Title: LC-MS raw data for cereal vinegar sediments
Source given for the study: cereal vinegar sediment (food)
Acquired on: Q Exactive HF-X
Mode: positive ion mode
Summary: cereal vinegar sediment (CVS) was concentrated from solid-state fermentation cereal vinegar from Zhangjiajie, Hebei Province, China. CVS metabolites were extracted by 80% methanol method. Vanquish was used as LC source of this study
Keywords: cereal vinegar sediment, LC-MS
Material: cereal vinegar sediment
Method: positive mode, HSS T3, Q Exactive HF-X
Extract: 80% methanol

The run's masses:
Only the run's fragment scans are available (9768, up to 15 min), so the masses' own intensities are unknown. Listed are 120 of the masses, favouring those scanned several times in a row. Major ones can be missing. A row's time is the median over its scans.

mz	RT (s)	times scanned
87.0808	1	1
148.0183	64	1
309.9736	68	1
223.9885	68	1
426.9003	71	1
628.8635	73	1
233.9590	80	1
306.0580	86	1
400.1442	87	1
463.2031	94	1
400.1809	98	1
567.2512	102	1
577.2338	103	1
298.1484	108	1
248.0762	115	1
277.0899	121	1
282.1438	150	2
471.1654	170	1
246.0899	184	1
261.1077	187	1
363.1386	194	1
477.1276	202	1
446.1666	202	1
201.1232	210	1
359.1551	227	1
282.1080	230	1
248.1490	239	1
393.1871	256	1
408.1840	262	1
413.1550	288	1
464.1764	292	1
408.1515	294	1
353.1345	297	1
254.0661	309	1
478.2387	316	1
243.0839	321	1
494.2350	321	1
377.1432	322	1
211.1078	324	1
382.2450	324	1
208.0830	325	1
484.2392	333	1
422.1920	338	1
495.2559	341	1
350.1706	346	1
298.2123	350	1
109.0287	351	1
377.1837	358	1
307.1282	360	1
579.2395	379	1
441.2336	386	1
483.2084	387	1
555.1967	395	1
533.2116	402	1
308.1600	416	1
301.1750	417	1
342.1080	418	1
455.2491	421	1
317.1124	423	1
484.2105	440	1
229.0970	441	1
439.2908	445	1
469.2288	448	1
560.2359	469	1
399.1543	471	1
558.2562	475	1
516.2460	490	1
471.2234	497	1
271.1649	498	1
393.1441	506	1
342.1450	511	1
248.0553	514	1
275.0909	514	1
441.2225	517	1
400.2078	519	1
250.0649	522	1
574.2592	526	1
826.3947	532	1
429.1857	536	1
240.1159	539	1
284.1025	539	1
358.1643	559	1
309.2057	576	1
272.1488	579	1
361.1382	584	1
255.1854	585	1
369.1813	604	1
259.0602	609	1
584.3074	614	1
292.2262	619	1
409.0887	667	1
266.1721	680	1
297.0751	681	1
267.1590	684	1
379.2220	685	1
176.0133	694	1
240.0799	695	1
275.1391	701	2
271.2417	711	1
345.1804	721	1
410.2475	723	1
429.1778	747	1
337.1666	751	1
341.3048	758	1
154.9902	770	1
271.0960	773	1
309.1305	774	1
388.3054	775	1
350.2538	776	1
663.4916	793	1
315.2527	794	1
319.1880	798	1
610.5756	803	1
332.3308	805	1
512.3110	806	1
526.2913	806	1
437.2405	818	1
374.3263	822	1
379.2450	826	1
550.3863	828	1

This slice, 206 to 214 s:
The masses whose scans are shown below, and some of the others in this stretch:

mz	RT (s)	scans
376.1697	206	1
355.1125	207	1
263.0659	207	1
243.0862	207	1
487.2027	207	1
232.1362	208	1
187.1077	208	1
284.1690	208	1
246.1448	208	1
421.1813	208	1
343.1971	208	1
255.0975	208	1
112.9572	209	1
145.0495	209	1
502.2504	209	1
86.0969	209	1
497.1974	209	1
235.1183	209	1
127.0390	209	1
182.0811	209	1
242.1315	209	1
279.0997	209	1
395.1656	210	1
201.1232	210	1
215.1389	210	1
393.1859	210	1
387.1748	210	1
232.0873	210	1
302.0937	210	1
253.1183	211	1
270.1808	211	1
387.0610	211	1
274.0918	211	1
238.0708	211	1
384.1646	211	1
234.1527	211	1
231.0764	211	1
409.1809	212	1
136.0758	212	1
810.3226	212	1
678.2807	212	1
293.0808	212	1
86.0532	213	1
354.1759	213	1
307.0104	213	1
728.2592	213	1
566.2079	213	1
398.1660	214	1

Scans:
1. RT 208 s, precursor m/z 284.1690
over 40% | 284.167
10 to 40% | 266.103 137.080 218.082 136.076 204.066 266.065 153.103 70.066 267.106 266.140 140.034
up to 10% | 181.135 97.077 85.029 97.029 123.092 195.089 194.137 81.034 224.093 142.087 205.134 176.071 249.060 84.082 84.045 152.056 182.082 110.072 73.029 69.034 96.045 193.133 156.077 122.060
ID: By mass alone: 142.087 C7H12NO2+, 136.076 C8H10NO+, 97.077 C5H9N2+, 97.029 C5H5O2+, 96.045 C5H6NO+, 85.029 C4H5O2+, 84.082 C5H10N+, 84.045 C4H6NO+, 81.034 C5H5O+, 73.029 C3H5O2+.

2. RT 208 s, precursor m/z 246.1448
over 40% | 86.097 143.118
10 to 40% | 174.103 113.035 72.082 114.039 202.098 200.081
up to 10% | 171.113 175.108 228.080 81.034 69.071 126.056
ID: Ion C10H20N3O4+, likely [M+H]+ of C10H19N3O4; structure open.
Peak assignments: 72.082 = C4H10N+ | 86.097 = C5H12N+ | 113.035 = C4H5N2O2+ | 143.118 = C7H15N2O+ | 171.113 = C8H15N2O2+ | 174.103 = C10H12N3+ | 200.081 = C8H12N2O4+•

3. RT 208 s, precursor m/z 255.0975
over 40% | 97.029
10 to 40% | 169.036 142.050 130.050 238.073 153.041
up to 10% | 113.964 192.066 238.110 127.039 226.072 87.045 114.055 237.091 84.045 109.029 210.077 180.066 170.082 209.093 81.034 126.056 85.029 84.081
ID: Composition C11H15N2O5+; not identified further.
Peak assignments: 84.045 = C4H6NO+ | 87.045 = C4H7O2+ | 97.029 = C5H5O2+ | 109.029 = C6H5O2+ | 114.055 = C5H8NO2+ | 127.039 = C6H7O3+ | 130.050 = C5H8NO3+ | 142.050 = C6H8NO3+ | 170.082 = C8H12NO3+ | 180.066 = C9H10NO3+ | 192.066 = C10H10NO3+ | 210.077 = C10H12NO4+ | 226.072 = C10H12NO5+ | 238.073 = C11H12NO5+

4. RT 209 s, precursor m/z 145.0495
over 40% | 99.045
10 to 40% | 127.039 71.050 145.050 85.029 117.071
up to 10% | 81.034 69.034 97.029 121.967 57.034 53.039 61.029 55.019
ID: Level 3: related to the [M+H-H2O]+ ion of Monomethyl glutaric acid, COC(=O)CCCC(=O)O, with +O (+15.9949 Da). Ion formula C6H9O4+. Most simply an extra oxygen (hydroxylated or oxidized form), position undetermined. The link is tentative.
Peak assignments: 53.039 = C4H5+ | 55.019 = C3H3O+ | 57.034 = C3H5O+ | 61.029 = C2H5O2+ | 69.034 = C4H5O+ | 71.050 = C4H7O+ | 81.034 = C5H5O+ | 85.029 = C4H5O2+ | 97.029 = C5H5O2+ | 99.045 = C5H7O2+ | 127.039 = C6H7O3+ | 145.050 = precursor

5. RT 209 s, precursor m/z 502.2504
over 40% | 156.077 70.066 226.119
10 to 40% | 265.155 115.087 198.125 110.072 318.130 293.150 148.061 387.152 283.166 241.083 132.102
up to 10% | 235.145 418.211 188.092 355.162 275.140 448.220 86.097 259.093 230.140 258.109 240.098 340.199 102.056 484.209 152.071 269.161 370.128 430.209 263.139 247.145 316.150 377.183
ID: Ion C21H36N5O9+, likely [M+H]+ of C21H35N5O9; structure open.
Peak assignments: 70.066 = C4H8N+ | 86.097 = C5H12N+ | 102.056 = C4H8NO2+ | 110.072 = C5H8N3+ | 115.087 = C5H11N2O+ | 132.102 = C6H14NO2+ | 148.061 = C5H10NO4+ | 156.077 = C6H10N3O2+ | 188.092 = C8H14NO4+ | 198.125 = C9H16N3O2+ | 226.119 = C10H16N3O3+ | 230.140 = C11H20NO4+ | 235.145 = C13H19N2O2+ | 240.098 = C10H14N3O4+ | 241.083 = C10H13N2O5+ | 258.109 = C10H16N3O5+ | 265.155 = C14H21N2O3+ | 275.140 = C15H19N2O3+ | 283.166 = C14H23N2O4+ | 293.150 = C15H21N2O4+ | 340.199 = C15H26N5O4+ | 355.162 = C15H23N4O6+ | 387.152 = C15H23N4O8+ | 418.211 = C20H28N5O5+ | 448.220 = C21H30N5O6+

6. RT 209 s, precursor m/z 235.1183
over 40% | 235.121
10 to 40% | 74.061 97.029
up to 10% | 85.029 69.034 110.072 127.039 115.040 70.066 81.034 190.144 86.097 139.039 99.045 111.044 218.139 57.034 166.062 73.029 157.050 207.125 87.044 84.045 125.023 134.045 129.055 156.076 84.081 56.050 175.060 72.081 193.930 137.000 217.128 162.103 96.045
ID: Losses from the precursor: CO to 207.125. By mass alone: 162.103 C9H12N3+, 129.055 C6H9O3+, 115.040 C5H7O3+, 110.072 C5H8N3+, 99.045 C5H7O2+, 96.045 C5H6NO+, 87.044 C4H7O2+, 86.097 C5H12N+, 85.029 C4H5O2+, 84.081 C5H10N+, 84.045 C4H6NO+, 74.061 C3H8NO+, 73.029 C3H5O2+, 72.081 C4H10N+, 70.066 C4H8N+, 69.034 C4H5O+, 56.050 C3H6N+.

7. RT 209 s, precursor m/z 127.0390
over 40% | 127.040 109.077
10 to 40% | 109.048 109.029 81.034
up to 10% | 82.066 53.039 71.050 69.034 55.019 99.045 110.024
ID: Composition C6H7O3+; not identified further. Another ion of the same compound would help confirm this.

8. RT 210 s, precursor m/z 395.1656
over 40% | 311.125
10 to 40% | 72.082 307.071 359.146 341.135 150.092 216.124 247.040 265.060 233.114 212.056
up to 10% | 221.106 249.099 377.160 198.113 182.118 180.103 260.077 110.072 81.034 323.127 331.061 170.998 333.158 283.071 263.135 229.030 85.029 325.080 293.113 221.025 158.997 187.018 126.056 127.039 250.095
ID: Ion C15H27N2O10+, likely [M+H]+ of C15H26N2O10; structure open. Class: Carboxylic acids and derivatives.
Peak assignments: 72.082 = C4H10N+ | 81.034 = C5H5O+ | 150.092 = C9H12NO+ | 180.103 = C10H14NO2+ | 182.118 = C10H16NO2+ | 198.113 = C10H16NO3+ | 212.056 = C9H10NO5+ | 216.124 = C10H18NO4+ | 233.114 = C9H17N2O5+ | 260.077 = C10H14NO7+ | 265.060 = C12H11NO6+• | 311.125 = C14H19N2O6+ | 341.135 = C15H21N2O7+ | 359.146 = C15H23N2O8+

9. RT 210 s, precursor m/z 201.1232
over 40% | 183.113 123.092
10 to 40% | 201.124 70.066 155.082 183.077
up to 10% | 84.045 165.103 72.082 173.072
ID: Composition C9H17N2O3+; not identified further.
Peak assignments: 70.066 = C4H8N+ | 72.082 = C4H10N+ | 84.045 = C4H6NO+ | 123.092 = C7H11N2+ | 155.082 = C7H11N2O2+ | 165.103 = C9H13N2O+ | 183.113 = C9H15N2O2+ | 201.124 = precursor

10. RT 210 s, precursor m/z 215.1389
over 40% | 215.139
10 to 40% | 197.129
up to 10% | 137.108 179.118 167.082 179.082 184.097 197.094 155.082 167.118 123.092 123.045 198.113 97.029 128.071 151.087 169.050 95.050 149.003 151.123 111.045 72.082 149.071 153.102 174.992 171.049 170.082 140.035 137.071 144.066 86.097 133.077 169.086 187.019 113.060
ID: Ion C10H19N2O3+, likely [M+H]+ of C10H18N2O3; structure open.
Peak assignments: 72.082 = C4H10N+ | 86.097 = C5H12N+ | 95.050 = C6H7O+ | 97.029 = C5H5O2+ | 111.045 = C6H7O2+ | 113.060 = C6H9O2+ | 123.045 = C7H7O2+ | 123.092 = C7H11N2+ | 128.071 = C6H10NO2+ | 133.077 = C8H9N2+ | 137.071 = C7H9N2O+ | 137.108 = C8H13N2+ | 144.066 = C6H10NO3+ | 149.071 = C8H9N2O+ | 151.087 = C8H11N2O+ | 151.123 = C9H15N2+ | 153.102 = C8H13N2O+ | 155.082 = C7H11N2O2+ | 167.082 = C8H11N2O2+ | 167.118 = C9H15N2O+ | 170.082 = C8H12NO3+ | 179.118 = C10H15N2O+ | 184.097 = C9H14NO3+ | 197.129 = C10H17N2O2+ | 198.113 = C10H16NO3+ | 215.139 = precursor
Candidates for C10H18N2O3 [M+H]+, with the chance of each: Dethiobiotin, CC1NC(=O)NC1CCCCCC(=O)O, p=0.45 | 2-amino-4-pyrrolidin-1-yl-6,8-dioxabicyclo[3.2.1]octan-3-ol, NC1C2COC(O2)C(N2CCCC2)C1O, p=0.04 | not listed, p=0.51

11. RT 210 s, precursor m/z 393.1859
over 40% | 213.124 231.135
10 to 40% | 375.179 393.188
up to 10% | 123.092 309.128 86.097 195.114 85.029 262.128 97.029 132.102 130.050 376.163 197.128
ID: Ion C16H29N2O9+, likely [M+H]+ of C16H28N2O9; structure open.
Peak assignments: 85.029 = C4H5O2+ | 86.097 = C5H12N+ | 123.092 = C7H11N2+ | 195.114 = C10H15N2O2+ | 213.124 = C10H17N2O3+ | 231.135 = C10H19N2O4+ | 375.179 = C16H27N2O8+ | 393.188 = precursor

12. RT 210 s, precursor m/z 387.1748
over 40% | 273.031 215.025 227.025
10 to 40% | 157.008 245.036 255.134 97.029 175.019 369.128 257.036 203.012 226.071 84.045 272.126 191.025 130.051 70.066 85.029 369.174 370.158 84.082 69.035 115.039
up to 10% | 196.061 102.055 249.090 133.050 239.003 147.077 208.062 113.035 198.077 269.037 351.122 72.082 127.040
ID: Losses from the precursor: C5H8O4 to 255.134. By mass alone: 147.077 C5H11N2O3+, 133.050 C5H9O4+, 130.051 C5H8NO3+, 127.040 C6H7O3+, 115.039 C5H7O3+, 113.035 C4H5N2O2+, 102.055 C4H8NO2+, 97.029 C5H5O2+, 84.045 C4H6NO+.

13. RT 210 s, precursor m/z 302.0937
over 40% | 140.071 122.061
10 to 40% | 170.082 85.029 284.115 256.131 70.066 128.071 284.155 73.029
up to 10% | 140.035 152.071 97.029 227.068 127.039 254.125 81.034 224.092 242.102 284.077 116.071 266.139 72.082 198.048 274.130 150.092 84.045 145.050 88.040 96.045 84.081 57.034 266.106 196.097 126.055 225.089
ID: By mass alone: 122.061 C7H8NO+, 97.029 C5H5O2+, 85.029 C4H5O2+, 81.034 C5H5O+, 73.029 C3H5O2+, 72.082 C4H10N+, 70.066 C4H8N+.

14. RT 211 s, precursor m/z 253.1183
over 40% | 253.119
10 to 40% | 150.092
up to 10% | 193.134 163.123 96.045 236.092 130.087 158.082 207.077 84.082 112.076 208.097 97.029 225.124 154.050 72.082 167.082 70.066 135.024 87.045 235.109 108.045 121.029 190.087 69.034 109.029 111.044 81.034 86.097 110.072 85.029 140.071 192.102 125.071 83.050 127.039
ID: Composition C12H17N2O4+; not identified further.
Peak assignments: 69.034 = C4H5O+ | 70.066 = C4H8N+ | 72.082 = C4H10N+ | 81.034 = C5H5O+ | 83.050 = C5H7O+ | 84.082 = C5H10N+ | 85.029 = C4H5O2+ | 86.097 = C5H12N+ | 87.045 = C4H7O2+ | 96.045 = C5H6NO+ | 97.029 = C5H5O2+ | 108.045 = C6H6NO+ | 109.029 = C6H5O2+ | 111.044 = C6H7O2+ | 112.076 = C6H10NO+ | 121.029 = C7H5O2+ | 125.071 = C6H9N2O+ | 127.039 = C6H7O3+ | 130.087 = C6H12NO2+ | 140.071 = C7H10NO2+ | 150.092 = C9H12NO+ | 154.050 = C7H8NO3+ | 158.082 = C7H12NO3+ | 163.123 = C10H15N2+ | 167.082 = C8H11N2O2+ | 190.087 = C11H12NO2+ | 192.102 = C11H14NO2+ | 207.077 = C10H11N2O3+ | 208.097 = C11H14NO3+ | 225.124 = C11H17N2O3+ | 235.109 = C12H15N2O3+ | 253.119 = precursor

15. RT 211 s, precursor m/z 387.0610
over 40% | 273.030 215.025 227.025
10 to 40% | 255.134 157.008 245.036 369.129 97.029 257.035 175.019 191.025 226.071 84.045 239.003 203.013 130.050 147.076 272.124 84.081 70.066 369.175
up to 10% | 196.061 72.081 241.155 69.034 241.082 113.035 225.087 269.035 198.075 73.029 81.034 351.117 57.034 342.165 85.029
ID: By mass alone: 113.035 C4H5N2O2+, 97.029 C5H5O2+, 85.029 C4H5O2+, 84.081 C5H10N+, 81.034 C5H5O+, 73.029 C3H5O2+, 72.081 C4H10N+, 70.066 C4H8N+, 69.034 C4H5O+, 57.034 C3H5O+.

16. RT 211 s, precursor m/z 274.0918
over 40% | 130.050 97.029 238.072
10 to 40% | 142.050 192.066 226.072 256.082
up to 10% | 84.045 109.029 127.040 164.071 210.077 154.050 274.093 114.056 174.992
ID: Composition C11H16NO7+; not identified further. Class: Carboxylic acids and derivatives.
Peak assignments: 84.045 = C4H6NO+ | 97.029 = C5H5O2+ | 109.029 = C6H5O2+ | 114.056 = C5H8NO2+ | 127.040 = C6H7O3+ | 130.050 = C5H8NO3+ | 142.050 = C6H8NO3+ | 154.050 = C7H8NO3+ | 164.071 = C9H10NO2+ | 192.066 = C10H10NO3+ | 210.077 = C10H12NO4+ | 226.072 = C10H12NO5+ | 238.072 = C11H12NO5+ | 256.082 = C11H14NO6+ | 274.093 = precursor
Candidates for C11H17NO8 [M+H-H2O]+, with the chance of each: N-Fructosyl pyroglutamate, O=C(O)C1CCC(=O)N1CC1(O)OC(CO)C(O)C1O, p=0.12 | O=C(O)C1CCC(=O)N1CC1(O)OCC(O)C(O)C1O, p=0.07 | O=C(CN1C(=O)CCC1C(=O)O)C(O)C(O)C(O)CO, p=0.04 | not listed, p=0.77

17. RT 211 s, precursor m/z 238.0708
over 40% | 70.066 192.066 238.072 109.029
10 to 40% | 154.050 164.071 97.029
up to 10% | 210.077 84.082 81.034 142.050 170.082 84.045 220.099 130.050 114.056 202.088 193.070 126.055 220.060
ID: Composition C11H12NO5+; not identified further.
Peak assignments: 70.066 = C4H8N+ | 81.034 = C5H5O+ | 84.045 = C4H6NO+ | 97.029 = C5H5O2+ | 109.029 = C6H5O2+ | 114.056 = C5H8NO2+ | 130.050 = C5H8NO3+ | 142.050 = C6H8NO3+ | 154.050 = C7H8NO3+ | 164.071 = C9H10NO2+ | 192.066 = C10H10NO3+ | 210.077 = C10H12NO4+ | 238.072 = precursor

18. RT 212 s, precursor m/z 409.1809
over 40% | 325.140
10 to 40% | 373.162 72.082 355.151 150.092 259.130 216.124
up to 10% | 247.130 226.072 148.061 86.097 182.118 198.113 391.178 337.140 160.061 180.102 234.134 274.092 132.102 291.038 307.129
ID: Ion C16H29N2O10+, likely [M+H]+ of C16H28N2O10; structure open. Class: Carboxylic acids and derivatives.
Peak assignments: 72.082 = C4H10N+ | 86.097 = C5H12N+ | 148.061 = C5H10NO4+ | 150.092 = C9H12NO+ | 160.061 = C6H10NO4+ | 182.118 = C10H16NO2+ | 198.113 = C10H16NO3+ | 216.124 = C10H18NO4+ | 247.130 = C10H19N2O5+ | 259.130 = C11H19N2O5+ | 325.140 = C15H21N2O6+ | 337.140 = C16H21N2O6+ | 355.151 = C16H23N2O7+ | 373.162 = C16H25N2O8+
Candidates for C16H28N2O10 [M+H]+, with the chance of each: N-(1-deoxyfructos-1-yl)-valyl-glutamate, CC(C)C(NCC1(O)OCC(O)C(O)C1O)C(=O)NC(CCC(=O)O)C(=O)O, p=0.11 | N-(1-deoxyfructos-1-yl)-isoleucyl-aspartate, CCC(C)C(NCC1(O)OCC(O)C(O)C1O)C(=O)NC(CC(=O)O)C(=O)O, p=0.03 | CC(C)C(NCC(=O)C(O)C(O)C(O)CO)C(=O)NC(CCC(=O)O)C(=O)O (in silico), p=0.03 | not listed, p=0.83

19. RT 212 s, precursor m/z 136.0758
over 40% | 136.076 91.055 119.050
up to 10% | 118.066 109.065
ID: Composition C8H10NO+; not identified further. Possibly formed in the source.
Peak assignments: 91.055 = C7H7+ | 118.066 = C8H8N+ | 119.050 = C8H7O+ | 136.076 = precursor

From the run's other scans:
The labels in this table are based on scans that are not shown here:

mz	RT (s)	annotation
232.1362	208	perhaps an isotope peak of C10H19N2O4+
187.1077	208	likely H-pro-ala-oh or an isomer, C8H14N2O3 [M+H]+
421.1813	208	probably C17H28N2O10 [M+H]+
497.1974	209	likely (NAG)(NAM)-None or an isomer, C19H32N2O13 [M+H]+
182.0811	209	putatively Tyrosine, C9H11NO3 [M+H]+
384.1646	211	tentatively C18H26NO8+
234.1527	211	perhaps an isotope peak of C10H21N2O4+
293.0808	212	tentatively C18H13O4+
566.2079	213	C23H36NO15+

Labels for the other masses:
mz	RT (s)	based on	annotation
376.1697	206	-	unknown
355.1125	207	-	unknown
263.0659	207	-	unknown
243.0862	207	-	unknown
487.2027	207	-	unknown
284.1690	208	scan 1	unknown
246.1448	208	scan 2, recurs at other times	probably C10H19N3O4 [M+H]+ (perhaps background, or a peak's tail)
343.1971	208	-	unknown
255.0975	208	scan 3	C11H15N2O5+
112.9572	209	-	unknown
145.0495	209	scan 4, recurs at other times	C6H9O4+ (perhaps background, or a peak's tail)
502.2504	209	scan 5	probably C21H35N5O9 [M+H]+
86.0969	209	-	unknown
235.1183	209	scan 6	unknown
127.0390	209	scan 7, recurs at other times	probably C6H7O3+ (perhaps background, or a peak's tail)
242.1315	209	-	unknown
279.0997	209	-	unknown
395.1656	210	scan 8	probably C15H26N2O10 [M+H]+
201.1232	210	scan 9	C9H17N2O3+
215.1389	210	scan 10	probably C10H18N2O3 [M+H]+
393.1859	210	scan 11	probably C16H28N2O9 [M+H]+
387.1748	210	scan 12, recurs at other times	unknown (perhaps background, or a peak's tail)
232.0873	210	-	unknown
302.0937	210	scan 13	unknown
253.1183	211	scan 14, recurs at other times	C12H17N2O4+ (perhaps background, or a peak's tail)
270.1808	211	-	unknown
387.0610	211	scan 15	unknown
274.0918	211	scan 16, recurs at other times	C11H16NO7+ (perhaps background, or a peak's tail)
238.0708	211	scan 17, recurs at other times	C11H12NO5+ (perhaps background, or a peak's tail)
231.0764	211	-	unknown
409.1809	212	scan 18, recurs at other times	probably C16H28N2O10 [M+H]+ (perhaps background, or a peak's tail)
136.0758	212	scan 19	C8H10NO+
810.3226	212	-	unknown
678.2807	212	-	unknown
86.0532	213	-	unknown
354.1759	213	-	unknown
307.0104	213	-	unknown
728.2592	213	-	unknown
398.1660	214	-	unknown